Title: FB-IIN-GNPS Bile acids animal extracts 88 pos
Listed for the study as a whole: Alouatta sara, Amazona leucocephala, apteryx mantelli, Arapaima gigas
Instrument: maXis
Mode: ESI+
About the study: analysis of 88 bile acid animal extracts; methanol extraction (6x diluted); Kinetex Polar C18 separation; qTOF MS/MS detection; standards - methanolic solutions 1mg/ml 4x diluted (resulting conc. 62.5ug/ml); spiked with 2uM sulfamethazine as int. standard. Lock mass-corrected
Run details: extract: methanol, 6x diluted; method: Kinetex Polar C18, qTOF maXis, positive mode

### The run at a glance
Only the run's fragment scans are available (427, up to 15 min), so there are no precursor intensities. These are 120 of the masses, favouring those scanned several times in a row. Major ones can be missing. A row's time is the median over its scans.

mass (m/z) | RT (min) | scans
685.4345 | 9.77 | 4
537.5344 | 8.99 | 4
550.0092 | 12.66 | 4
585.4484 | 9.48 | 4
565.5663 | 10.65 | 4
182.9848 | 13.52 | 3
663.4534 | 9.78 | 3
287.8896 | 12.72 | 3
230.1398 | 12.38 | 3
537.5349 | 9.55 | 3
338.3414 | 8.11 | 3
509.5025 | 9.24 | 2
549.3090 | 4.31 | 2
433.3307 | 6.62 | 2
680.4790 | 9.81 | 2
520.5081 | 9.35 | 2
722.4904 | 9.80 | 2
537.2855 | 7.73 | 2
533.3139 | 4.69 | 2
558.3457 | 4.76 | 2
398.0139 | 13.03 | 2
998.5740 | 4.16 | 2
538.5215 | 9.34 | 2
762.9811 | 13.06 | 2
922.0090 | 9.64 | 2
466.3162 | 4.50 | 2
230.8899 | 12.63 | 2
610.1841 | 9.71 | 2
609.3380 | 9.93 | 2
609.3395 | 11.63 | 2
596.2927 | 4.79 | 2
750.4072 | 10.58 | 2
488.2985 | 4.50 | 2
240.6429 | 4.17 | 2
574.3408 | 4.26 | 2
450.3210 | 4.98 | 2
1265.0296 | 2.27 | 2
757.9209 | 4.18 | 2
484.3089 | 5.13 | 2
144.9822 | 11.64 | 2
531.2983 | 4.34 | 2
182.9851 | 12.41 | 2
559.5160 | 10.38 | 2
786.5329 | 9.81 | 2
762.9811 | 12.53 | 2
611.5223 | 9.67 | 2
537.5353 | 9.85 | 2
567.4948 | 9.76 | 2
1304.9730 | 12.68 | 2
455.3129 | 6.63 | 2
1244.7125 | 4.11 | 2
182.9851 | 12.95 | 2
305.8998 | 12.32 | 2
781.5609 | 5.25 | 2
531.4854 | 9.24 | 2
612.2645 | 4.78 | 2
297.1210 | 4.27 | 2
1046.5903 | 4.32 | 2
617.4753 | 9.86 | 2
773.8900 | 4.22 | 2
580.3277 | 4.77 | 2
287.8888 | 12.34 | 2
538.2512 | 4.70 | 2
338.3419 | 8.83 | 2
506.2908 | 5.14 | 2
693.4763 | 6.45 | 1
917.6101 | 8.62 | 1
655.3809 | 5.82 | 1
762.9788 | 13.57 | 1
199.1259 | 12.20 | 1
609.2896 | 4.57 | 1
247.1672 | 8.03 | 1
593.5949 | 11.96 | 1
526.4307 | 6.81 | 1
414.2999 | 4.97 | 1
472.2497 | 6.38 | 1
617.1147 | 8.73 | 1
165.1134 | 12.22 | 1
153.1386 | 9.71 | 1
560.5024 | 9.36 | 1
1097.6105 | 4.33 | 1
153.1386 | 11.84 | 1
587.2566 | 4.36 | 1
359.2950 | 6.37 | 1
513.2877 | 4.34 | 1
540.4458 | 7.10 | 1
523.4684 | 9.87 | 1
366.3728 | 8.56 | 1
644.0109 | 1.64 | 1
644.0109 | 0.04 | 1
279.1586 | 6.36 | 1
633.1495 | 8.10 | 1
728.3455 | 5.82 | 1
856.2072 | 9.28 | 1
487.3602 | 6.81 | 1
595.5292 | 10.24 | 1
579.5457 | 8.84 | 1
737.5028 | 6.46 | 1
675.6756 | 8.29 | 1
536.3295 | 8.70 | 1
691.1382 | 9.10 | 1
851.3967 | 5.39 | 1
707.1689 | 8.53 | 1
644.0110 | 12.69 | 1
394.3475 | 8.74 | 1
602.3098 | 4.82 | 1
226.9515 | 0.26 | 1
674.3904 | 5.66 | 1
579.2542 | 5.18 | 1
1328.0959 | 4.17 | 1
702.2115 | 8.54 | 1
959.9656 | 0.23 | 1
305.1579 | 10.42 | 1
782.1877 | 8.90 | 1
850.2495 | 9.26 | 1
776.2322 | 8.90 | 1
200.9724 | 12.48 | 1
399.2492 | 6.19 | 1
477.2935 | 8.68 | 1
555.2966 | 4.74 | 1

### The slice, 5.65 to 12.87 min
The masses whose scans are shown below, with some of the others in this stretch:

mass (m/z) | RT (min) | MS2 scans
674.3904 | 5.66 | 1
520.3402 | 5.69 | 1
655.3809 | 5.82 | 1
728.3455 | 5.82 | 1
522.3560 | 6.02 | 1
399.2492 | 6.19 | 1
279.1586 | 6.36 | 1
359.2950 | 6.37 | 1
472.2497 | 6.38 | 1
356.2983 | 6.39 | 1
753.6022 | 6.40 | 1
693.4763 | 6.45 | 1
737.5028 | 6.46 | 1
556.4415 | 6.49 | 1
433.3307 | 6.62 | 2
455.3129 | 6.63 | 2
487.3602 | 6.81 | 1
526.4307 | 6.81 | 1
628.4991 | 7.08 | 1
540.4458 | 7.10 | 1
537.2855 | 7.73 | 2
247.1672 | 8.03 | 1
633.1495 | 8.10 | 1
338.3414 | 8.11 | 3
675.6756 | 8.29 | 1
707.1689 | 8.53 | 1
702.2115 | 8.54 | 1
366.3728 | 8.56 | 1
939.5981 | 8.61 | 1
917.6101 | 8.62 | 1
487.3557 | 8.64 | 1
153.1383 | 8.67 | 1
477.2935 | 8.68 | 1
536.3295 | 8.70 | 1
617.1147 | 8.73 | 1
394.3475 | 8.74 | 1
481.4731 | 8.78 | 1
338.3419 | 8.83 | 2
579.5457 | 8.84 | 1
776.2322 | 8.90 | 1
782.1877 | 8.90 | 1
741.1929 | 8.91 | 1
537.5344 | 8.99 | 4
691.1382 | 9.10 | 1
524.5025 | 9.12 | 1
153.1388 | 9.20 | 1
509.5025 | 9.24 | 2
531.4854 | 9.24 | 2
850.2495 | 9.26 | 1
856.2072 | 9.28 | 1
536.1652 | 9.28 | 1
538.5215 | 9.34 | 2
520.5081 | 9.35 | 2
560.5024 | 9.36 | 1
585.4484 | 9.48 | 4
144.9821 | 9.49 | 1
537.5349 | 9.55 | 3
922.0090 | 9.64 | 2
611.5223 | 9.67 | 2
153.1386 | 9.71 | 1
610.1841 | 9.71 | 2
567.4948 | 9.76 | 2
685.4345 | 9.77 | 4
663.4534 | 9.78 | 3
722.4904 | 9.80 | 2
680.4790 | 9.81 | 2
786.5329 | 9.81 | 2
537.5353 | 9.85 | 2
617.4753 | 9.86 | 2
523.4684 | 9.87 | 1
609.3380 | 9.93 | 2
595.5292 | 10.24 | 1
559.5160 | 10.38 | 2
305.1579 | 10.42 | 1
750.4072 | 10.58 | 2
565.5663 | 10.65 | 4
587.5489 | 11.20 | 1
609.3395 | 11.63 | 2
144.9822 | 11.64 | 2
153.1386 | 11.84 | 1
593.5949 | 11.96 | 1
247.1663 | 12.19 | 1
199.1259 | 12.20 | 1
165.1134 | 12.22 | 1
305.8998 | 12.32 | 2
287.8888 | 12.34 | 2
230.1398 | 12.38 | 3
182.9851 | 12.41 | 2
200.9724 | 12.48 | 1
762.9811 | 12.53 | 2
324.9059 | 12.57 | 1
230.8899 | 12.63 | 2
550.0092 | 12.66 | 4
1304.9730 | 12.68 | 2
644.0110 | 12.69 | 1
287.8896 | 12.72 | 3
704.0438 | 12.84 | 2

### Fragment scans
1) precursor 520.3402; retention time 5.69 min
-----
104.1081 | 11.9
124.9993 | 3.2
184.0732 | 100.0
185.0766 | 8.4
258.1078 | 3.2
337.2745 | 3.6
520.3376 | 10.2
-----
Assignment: lysophosphatidylcholine; LPC 18:2; C26H50NO7P; [M+H]+.
Assigned peaks:
  520.3376 C26H51NO7P+ precursor
  184.0732 C5H15NO4P+

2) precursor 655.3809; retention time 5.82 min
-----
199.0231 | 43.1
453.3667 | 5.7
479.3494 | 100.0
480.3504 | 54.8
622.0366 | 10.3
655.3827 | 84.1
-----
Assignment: C36H56NaO9+; most likely C36H56O9 as [M+Na]+. No structure assigned.
Assigned peaks:
  655.3827 C36H56NaO9+ precursor
  479.3494 C30H48NaO3+
  199.0231 C8H7O6+

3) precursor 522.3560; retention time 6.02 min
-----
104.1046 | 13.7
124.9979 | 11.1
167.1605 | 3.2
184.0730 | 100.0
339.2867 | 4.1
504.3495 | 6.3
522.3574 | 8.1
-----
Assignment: Ion formula C26H53NO7P+; adduct and structure open. Class: Glycerophospholipids. A better scan would help confirm this.
Assigned peaks:
  522.3574 C26H53NO7P+ precursor
  184.0730 C5H15NO4P+

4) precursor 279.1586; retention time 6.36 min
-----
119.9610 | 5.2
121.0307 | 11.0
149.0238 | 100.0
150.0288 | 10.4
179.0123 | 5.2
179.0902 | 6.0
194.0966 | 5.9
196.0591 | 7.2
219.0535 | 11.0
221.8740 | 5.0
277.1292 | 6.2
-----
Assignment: C16H23O4+; most likely C16H22O4 as [M+H]+. No structure assigned. Class: Benzene and substituted derivatives.
Assigned peaks:
  149.0238 C8H5O3+
Ranked candidates for C16H22O4 [M+H]+:
  0.48 Dibutyl phthalate, CCCCOC(=O)c1ccccc1C(=O)OCCCC
  0.09 Diisobutyl phthalate, CC(C)COC(=O)c1ccccc1C(=O)OCC(C)C
  0.43 none of these

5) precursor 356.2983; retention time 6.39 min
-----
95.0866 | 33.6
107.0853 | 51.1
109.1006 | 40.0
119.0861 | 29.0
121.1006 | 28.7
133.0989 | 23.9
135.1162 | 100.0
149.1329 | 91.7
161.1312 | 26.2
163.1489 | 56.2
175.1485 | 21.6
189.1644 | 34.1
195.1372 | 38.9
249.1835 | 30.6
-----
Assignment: By mass alone: 149.1329 C11H17+, 135.1162 C10H15+, 121.1006 C9H13+, 109.1006 C8H13+, 107.0853 C8H11+. No formula scored well. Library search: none.

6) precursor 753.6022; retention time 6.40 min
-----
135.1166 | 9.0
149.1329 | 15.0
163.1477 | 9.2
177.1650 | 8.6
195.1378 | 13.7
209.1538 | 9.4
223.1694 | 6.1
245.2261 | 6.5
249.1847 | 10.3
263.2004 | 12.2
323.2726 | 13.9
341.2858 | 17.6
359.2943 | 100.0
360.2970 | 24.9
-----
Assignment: Ion formula C48H81O6+; adduct and structure open. Class: Steroids and steroid derivatives.
Assigned peaks:
  359.2943 C24H39O2+
  323.2726 C24H35+
  263.2004 C17H27O2+
  249.1847 C16H25O2+
  245.2261 C18H29+
  223.1694 C14H23O2+
  209.1538 C13H21O2+
  195.1378 C12H19O2+
  163.1477 C12H19+
  149.1329 C11H17+
  135.1166 C10H15+

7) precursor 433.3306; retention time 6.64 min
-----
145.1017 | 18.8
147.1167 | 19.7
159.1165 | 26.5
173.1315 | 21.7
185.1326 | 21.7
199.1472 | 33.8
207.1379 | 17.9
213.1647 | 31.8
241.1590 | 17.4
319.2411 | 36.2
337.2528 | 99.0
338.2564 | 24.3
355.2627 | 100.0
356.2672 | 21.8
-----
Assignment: Ion formula C27H45O4+; adduct and structure open. Class: Steroids and steroid derivatives.
Assigned peaks:
  355.2627 C24H35O2+
  337.2528 C24H33O+
  319.2411 C24H31+
  207.1379 C13H19O2+
  199.1472 C15H19+
  185.1326 C14H17+
  173.1315 C13H17+
  159.1165 C12H15+
  147.1167 C11H15+
  145.1017 C11H13+
Ranked candidates for C27H46O5 [M+H-H2O]+:
  0.39 CC(C)OC(=O)CCC(C)C1CCC2C3C(O)CC4CC(O)CCC4(C)C3CC(O)C12C
  0.12 CCCOC(=O)CCC(C)C1CCC2C3C(O)CC4CC(O)CCC4(C)C3CC(O)C12C
  0.04 CC(C)OC1CC2CC(O)CCC2(C)C2CC(O)C3(C)C(C(C)CCC(=O)O)CCC3C12
  0.04 CC(C)OC1CCC2(C)C(C1)CC(O)C1C2CC(O)C2(C)C(C(C)CCC(=O)O)CCC12
  0.41 none of these

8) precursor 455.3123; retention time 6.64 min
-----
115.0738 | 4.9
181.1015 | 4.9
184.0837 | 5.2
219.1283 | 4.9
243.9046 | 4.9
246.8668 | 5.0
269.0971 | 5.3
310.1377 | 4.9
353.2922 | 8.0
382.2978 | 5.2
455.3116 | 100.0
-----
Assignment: Ion formula C27H44NaO4+; adduct and structure open. Another ion of the same compound would help confirm this.

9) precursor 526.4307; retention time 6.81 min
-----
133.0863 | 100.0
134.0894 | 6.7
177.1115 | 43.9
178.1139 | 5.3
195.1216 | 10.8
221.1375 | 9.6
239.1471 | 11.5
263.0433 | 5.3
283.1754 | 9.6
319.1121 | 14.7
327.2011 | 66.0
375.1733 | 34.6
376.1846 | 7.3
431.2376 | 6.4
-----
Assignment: C27H60NO8+; most likely C27H56O8 as [M+NH4]+. No structure assigned. Class: Organooxygen compounds.
Assigned peaks:
  327.2011 C14H31O8+
  283.1754 C12H27O7+
  195.1216 C8H19O5+
Ranked candidates for C27H56O8 [M+NH4]+:
  0.17 CCCCCCCCCCCCCOCCOCCOCCOCCOCCOCCOCCO
  0.09 CCCCCCCCCCCC(C)OCCOCCOCCOCCOCCOCCOCCO (in silico)
  0.74 none of these

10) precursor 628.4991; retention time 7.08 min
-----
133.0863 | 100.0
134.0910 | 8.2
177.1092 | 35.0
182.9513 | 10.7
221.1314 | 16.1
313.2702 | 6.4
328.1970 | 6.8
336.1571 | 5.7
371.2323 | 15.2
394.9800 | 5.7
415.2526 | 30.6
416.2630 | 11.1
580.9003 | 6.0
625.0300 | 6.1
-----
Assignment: Best ion formula, uncertain: C32H70NO10+. This spectrum alone may not be enough to confirm it.
Assigned peaks:
  415.2526 C18H39O10+
  328.1970 C13H30NO8+
  221.1314 C17H17+
  133.0863 C6H13O3+
Ranked candidates for C32H66O10 [M+NH4]+:
  0.21 CCCCCCCCCCCCCCOCCOCCOCCOCCOCCOCCOCCOCCOCCO
  0.79 none of these

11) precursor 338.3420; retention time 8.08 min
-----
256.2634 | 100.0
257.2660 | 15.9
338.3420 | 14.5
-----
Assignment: Likely N-cyclohexylhexadecanamide, CCCCCCCCCCCCCCCC(=O)NC1CCCCC1 or a close isomer (C22H43NO, [M+H]+). Class: Fatty Acyls.
Assigned peaks:
  338.3420 C22H44NO+ precursor
  256.2634 C16H34NO+ (C6H10 lost)

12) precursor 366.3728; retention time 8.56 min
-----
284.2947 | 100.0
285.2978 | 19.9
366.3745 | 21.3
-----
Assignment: Likely N-cyclohexyloctadecanamide, CCCCCCCCCCCCCCCCCC(=O)NC1CCCCC1 or a close isomer (C24H47NO, [M+H]+). Class: Fatty Acyls.
Assigned peaks:
  366.3745 C24H48NO+ precursor
  284.2947 C18H38NO+ (C6H10 lost)

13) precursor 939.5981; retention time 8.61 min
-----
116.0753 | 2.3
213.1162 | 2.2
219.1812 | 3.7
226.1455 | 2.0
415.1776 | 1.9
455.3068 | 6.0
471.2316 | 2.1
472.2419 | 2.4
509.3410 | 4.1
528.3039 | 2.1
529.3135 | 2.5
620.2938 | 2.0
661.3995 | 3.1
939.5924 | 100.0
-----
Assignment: Best ion formula, uncertain: C56H84NaO10+. Another ion of the same compound would help confirm this.

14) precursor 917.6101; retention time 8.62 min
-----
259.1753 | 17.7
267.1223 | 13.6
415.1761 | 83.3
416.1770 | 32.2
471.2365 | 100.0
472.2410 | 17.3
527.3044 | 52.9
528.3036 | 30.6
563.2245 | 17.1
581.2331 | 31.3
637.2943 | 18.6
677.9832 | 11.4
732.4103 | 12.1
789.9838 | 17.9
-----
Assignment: Best ion formula, uncertain: C56H85O10+. A better scan would help confirm this.

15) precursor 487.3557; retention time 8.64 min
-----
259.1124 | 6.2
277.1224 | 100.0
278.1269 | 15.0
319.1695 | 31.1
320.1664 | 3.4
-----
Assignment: Ranked ion formulas (unconfirmed): C34H47O2+ 0.35. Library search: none.

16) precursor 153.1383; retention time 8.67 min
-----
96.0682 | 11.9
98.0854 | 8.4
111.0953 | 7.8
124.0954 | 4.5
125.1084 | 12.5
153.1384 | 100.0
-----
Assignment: Best ion formula, uncertain: C9H17N2+. This spectrum alone may not be enough to confirm it.

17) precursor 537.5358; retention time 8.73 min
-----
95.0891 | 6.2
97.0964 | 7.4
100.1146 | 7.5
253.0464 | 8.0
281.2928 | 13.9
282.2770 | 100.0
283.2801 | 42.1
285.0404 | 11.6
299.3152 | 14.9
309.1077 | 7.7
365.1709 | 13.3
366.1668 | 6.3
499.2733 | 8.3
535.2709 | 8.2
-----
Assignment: Best ion formula, uncertain: C34H69N2O2+.

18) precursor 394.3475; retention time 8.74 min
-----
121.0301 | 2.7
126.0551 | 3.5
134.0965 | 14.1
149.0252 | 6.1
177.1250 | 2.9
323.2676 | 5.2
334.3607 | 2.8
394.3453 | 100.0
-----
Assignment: Best ion formula, uncertain: C28H44N+. A better scan would help confirm this.

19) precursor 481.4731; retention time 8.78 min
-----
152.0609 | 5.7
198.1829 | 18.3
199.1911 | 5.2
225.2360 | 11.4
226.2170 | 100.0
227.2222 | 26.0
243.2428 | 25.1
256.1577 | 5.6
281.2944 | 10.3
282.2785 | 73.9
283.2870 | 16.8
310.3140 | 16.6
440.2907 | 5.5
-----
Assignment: C30H61N2O2+; most likely C30H60N2O2 as [M+H]+. No structure assigned.
Assigned peaks:
  282.2785 C18H36NO+
  281.2944 C18H37N2+
  243.2428 C14H31N2O+
  226.2170 C14H28NO+
Ranked candidates for C30H60N2O2 [M+H]+:
  0.18 CCCCCCCCCCCCCCCC(=O)NCCNC(=O)CCCCCCCCCCC (in silico)
  0.82 none of these

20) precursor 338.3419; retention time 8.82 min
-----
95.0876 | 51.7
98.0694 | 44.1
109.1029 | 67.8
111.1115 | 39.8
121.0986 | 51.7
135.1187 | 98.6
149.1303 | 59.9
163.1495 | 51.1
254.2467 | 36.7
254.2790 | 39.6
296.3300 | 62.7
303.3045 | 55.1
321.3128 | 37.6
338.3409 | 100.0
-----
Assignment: Neutral losses: H2O + NH3 to 303.3045. No formula scored well. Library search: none.

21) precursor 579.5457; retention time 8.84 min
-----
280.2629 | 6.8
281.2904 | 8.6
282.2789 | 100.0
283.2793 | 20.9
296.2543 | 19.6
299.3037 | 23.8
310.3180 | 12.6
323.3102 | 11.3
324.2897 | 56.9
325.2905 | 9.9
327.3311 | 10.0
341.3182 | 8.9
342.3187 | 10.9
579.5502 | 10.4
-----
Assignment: Ranked ion formulas (unconfirmed): C36H71N2O3+ 0.17. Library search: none.

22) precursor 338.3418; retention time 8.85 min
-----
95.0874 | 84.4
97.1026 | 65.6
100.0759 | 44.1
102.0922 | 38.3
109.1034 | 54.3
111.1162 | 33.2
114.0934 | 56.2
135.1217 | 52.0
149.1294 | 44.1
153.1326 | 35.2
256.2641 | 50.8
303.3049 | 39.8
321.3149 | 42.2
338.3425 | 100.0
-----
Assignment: Ion formula C22H44NO+; adduct and structure open. Much of the strong signal is not assigned to this ion.

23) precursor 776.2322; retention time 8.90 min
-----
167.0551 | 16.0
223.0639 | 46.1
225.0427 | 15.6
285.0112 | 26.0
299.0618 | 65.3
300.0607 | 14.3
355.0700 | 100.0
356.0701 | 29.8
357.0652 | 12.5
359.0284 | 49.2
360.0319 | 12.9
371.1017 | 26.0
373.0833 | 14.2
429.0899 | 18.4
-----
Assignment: Likely siloxane background ion.

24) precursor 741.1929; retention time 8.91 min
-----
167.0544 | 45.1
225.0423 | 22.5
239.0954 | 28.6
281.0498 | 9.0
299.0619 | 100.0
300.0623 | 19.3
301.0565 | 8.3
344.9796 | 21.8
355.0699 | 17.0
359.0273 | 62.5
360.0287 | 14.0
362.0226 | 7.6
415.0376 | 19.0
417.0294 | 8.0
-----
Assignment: Likely siloxane background ion.

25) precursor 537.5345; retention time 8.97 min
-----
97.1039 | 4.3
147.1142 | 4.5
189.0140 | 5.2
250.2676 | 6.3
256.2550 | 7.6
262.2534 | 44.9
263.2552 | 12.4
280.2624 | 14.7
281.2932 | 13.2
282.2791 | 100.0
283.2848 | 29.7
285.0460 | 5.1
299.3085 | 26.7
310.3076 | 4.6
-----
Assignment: [M+H]+ of C34H68N2O2; a weak lead is N-[2-(hexadecanoylamino)ethyl]hexadecanamide, CCCCCCCCCCCCCCCC(=O)NCCNC(=O)CCCCCCCCCCCCCCC or something close to it. Class: Fatty Acyls. A better scan would help confirm this.
Assigned peaks:
  282.2791 C18H36NO+
  280.2624 C18H34NO+
  262.2534 C18H32N+

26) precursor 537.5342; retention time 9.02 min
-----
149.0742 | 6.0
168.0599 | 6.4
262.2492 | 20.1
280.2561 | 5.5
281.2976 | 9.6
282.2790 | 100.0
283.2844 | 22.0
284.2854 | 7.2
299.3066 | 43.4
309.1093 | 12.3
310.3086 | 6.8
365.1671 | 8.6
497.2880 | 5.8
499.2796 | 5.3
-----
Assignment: [M+H]+ of C34H68N2O2; a weak lead is N-[2-(hexadecanoylamino)ethyl]hexadecanamide, CCCCCCCCCCCCCCCC(=O)NCCNC(=O)CCCCCCCCCCCCCCC or something close to it. Class: Fatty Acyls. A better scan would help confirm this.
Assigned peaks:
  282.2790 C18H36NO+

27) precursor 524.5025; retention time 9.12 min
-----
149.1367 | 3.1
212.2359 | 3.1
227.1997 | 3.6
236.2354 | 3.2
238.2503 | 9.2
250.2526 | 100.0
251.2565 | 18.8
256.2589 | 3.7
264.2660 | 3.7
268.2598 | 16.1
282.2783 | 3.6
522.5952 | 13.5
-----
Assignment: A weak lead: Cer 33:1;O2, C33H65NO3, [M+H]+. A better scan would help confirm this.
Assigned peaks:
  250.2526 C17H32N+

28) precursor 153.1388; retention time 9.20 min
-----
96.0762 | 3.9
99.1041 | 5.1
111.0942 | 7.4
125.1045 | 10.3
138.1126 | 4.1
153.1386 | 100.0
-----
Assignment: Best ion formula, uncertain: C9H17N2+. A better scan would help confirm this.

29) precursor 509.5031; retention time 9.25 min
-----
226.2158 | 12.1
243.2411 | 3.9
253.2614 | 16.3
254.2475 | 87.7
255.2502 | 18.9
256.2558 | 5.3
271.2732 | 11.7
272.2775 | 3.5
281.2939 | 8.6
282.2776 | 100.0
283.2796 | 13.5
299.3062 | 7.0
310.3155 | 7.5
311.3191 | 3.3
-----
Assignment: Ion formula C32H65N2O2+; adduct and structure open.

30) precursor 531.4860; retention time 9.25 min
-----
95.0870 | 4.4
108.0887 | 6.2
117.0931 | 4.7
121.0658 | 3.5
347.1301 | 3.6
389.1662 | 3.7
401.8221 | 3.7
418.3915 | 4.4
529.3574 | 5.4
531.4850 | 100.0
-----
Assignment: Ion formula C32H64N2NaO2+; adduct and structure open. Another ion of the same compound would help confirm this.

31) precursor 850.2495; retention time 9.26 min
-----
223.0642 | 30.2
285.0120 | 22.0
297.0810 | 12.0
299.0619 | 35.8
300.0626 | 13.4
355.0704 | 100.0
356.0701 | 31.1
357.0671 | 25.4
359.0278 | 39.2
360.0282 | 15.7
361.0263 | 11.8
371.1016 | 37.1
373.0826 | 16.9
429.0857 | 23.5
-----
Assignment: Likely siloxane background ion.

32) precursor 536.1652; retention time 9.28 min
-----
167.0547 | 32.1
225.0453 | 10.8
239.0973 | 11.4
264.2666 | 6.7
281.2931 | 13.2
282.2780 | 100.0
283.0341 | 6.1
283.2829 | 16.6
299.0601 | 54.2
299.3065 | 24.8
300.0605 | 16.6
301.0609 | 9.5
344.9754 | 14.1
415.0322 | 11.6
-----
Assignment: Likely siloxane background ion. A better scan would help confirm this.

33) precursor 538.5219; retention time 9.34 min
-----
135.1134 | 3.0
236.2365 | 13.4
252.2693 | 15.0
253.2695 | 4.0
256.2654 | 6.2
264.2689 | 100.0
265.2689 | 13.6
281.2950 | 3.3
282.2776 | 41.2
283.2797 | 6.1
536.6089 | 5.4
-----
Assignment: Probably Cer 34:1;O2, C34H67NO3, as [M+H]+.
Assigned peaks:
  264.2689 C18H34N+
  252.2693 C17H34N+
  236.2365 C16H30N+

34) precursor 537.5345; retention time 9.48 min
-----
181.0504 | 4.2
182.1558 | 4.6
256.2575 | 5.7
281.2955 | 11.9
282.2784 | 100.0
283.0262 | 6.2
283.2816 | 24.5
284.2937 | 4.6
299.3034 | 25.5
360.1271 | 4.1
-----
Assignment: [M+H]+ of C34H68N2O2; a weak lead is N-[2-(hexadecanoylamino)ethyl]hexadecanamide, CCCCCCCCCCCCCCCC(=O)NCCNC(=O)CCCCCCCCCCCCCCC or something close to it. A better scan would help confirm this.
Assigned peaks:
  284.2937 C18H38NO+
  282.2784 C18H36NO+
  281.2955 C18H37N2+

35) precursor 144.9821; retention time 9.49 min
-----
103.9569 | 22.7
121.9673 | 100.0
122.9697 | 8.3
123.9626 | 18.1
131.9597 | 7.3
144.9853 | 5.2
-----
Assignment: Likely inorganic or metal-containing ion.

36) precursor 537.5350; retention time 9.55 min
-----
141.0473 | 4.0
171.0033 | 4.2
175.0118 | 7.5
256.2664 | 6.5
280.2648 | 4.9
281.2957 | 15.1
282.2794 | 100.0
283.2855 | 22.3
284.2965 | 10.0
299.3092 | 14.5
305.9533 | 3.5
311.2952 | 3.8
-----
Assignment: [M+H]+ of C34H68N2O2; a weak lead is N-[2-(hexadecanoylamino)ethyl]hexadecanamide, CCCCCCCCCCCCCCCC(=O)NCCNC(=O)CCCCCCCCCCCCCCC or something close to it. Class: Fatty Acyls.
Assigned peaks:
  282.2794 C18H36NO+
  281.2957 C18H37N2+

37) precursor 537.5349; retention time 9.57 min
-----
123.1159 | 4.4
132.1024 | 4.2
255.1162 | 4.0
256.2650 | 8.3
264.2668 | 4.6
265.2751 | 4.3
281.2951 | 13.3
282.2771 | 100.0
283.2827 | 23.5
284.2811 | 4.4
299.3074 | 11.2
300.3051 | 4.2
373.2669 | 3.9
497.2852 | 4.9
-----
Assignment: Ion formula C34H69N2O2+; adduct and structure open. A better scan would help confirm this.

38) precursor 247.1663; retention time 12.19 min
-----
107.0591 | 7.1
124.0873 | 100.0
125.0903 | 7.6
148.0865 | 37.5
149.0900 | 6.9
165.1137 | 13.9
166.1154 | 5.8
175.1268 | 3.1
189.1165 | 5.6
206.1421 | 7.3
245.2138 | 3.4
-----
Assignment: Ion formula C12H19N6+; adduct and structure open. Another ion of the same compound would help confirm this.
Assigned peaks:
  165.1137 C8H13N4+ (C4H6N2 lost)
  148.0865 C8H10N3+ (C4H9N3 lost)
  124.0873 C6H10N3+

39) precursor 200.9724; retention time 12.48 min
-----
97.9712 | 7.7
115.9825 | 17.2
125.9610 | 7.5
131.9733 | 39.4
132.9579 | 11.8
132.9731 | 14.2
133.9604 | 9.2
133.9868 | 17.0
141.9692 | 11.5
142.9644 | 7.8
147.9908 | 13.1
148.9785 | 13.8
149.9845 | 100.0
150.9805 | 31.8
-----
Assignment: Likely inorganic or metal-containing ion.

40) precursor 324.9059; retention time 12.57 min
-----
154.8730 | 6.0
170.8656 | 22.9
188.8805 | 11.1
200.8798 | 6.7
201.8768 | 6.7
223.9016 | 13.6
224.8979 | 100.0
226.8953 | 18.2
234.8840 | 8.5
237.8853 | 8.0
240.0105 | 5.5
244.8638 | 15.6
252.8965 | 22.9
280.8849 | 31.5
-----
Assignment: Likely inorganic or metal-containing ion.

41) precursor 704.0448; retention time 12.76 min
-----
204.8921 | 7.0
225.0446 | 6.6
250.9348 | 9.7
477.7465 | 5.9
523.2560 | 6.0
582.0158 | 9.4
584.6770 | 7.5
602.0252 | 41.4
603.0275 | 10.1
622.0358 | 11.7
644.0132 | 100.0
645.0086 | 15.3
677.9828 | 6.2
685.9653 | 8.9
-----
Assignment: Formula C20H22FN5O18S2 ([M+H]+), rings plus double bonds: 12. No structure assigned.
Assigned peaks:
  645.0086 C18H18FN4O17S2+ (C2H5NO lost)
  644.0132 C19H19FN3O17S2+ (CH4N2O lost)
  622.0358 C19H17FN5O16S+

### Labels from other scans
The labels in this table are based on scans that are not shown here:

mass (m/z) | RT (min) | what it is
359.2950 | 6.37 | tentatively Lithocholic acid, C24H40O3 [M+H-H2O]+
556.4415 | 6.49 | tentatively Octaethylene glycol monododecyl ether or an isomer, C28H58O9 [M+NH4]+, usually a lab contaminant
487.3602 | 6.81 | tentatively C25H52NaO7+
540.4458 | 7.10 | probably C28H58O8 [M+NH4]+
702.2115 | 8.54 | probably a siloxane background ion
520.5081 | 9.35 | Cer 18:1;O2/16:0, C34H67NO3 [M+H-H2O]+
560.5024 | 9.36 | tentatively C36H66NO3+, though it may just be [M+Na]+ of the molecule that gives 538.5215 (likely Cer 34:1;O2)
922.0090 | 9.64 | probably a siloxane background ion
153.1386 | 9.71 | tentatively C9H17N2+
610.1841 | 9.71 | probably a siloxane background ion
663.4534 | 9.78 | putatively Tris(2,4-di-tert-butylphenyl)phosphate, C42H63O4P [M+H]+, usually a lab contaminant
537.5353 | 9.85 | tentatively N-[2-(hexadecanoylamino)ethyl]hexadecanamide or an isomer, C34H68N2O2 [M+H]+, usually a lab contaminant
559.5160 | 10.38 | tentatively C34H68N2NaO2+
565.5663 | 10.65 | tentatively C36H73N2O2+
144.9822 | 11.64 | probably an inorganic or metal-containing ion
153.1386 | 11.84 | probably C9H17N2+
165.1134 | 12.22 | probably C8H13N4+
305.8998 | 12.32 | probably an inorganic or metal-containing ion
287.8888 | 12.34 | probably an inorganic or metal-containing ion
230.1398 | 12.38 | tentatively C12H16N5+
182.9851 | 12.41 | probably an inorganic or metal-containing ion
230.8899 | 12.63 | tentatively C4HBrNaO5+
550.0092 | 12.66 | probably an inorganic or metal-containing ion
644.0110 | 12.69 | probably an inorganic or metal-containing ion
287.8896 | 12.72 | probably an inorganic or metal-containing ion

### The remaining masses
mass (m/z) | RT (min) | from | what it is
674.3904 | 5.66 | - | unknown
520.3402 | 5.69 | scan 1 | LPC 18:2, C26H50NO7P [M+H]+
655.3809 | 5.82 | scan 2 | probably C36H56O9 [M+Na]+
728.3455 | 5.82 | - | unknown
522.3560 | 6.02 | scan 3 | probably C26H53NO7P+
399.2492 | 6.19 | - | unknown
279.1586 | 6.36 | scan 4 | probably C16H22O4 [M+H]+
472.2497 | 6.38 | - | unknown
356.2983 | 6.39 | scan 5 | unknown
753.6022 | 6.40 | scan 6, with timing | probably [2M+H]+ of the molecule that gives 359.2950 (tentatively Lithocholic acid)
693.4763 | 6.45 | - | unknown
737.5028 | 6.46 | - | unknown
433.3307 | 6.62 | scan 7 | C27H45O4+
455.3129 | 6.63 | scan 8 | probably C27H44NaO4+
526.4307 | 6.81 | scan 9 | probably C27H56O8 [M+NH4]+
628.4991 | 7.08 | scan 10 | tentatively C32H70NO10+
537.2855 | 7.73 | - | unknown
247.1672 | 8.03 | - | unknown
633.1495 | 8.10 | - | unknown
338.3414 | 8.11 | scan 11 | likely N-cyclohexylhexadecanamide or an isomer, C22H43NO [M+H]+, usually a lab contaminant
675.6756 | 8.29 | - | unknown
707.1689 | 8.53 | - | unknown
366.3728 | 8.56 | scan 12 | likely N-cyclohexyloctadecanamide or an isomer, C24H47NO [M+H]+, usually a lab contaminant
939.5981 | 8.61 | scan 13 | tentatively C56H84NaO10+
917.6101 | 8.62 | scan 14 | tentatively C56H85O10+
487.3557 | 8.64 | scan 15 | unknown
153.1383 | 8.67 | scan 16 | tentatively C9H17N2+
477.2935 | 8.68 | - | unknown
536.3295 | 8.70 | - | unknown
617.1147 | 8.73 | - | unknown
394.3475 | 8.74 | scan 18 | tentatively C28H44N+
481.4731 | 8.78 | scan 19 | probably C30H60N2O2 [M+H]+
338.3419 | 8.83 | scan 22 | probably C22H44NO+ (the spectrum may be mixed)
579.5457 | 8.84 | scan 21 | unknown
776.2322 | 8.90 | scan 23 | probably a siloxane background ion
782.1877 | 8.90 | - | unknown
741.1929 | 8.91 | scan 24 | probably a siloxane background ion
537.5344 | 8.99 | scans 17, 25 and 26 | tentatively N-[2-(hexadecanoylamino)ethyl]hexadecanamide or an isomer, C34H68N2O2 [M+H]+, usually a lab contaminant
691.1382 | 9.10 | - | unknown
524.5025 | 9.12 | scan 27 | tentatively Cer 33:1;O2, C33H65NO3 [M+H]+
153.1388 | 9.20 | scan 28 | tentatively C9H17N2+
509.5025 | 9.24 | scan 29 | probably C32H65N2O2+
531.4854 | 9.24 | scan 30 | probably C32H64N2NaO2+
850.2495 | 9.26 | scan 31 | probably a siloxane background ion
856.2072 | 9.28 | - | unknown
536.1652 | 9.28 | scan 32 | probably a siloxane background ion
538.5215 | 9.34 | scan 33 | likely Cer 34:1;O2, C34H67NO3 [M+H]+
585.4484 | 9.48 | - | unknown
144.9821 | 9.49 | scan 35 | probably an inorganic or metal-containing ion
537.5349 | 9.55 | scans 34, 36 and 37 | tentatively N-[2-(hexadecanoylamino)ethyl]hexadecanamide or an isomer, C34H68N2O2 [M+H]+, usually a lab contaminant
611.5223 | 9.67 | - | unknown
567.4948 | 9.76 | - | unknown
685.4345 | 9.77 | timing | probably [M+Na]+ of the molecule that gives 663.4534 (putatively Tris(2,4-di-tert-butylphenyl)phosphate), usually a lab contaminant
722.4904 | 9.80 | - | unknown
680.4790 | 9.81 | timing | probably [M+NH4]+ of the molecule that gives 663.4534 (putatively Tris(2,4-di-tert-butylphenyl)phosphate), usually a lab contaminant
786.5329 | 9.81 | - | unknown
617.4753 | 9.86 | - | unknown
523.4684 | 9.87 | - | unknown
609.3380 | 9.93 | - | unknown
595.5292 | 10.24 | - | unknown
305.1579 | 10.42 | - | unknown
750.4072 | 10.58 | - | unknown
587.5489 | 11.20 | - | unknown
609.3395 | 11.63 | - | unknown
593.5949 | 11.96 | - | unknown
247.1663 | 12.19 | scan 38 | probably C12H19N6+
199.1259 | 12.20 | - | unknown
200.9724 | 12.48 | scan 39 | probably an inorganic or metal-containing ion
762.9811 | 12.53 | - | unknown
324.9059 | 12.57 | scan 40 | probably an inorganic or metal-containing ion
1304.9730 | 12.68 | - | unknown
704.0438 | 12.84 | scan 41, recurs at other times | probably C20H22FN5O18S2 [M+H]+ (perhaps background, or a peak's tail)

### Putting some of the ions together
- At 6.37 min, 2 masses probably come from one molecule, tentatively Lithocholic acid (C24H40O3): 359.2950 [M+H-H2O]+ and 753.6022 [2M+H]+.
- At 9.78 min, 3 masses probably come from one molecule, putatively Tris(2,4-di-tert-butylphenyl)phosphate (C42H63O4P), usually a lab contaminant: 663.4534 [M+H]+, 685.4345 [M+Na]+ and 680.4790 [M+NH4]+.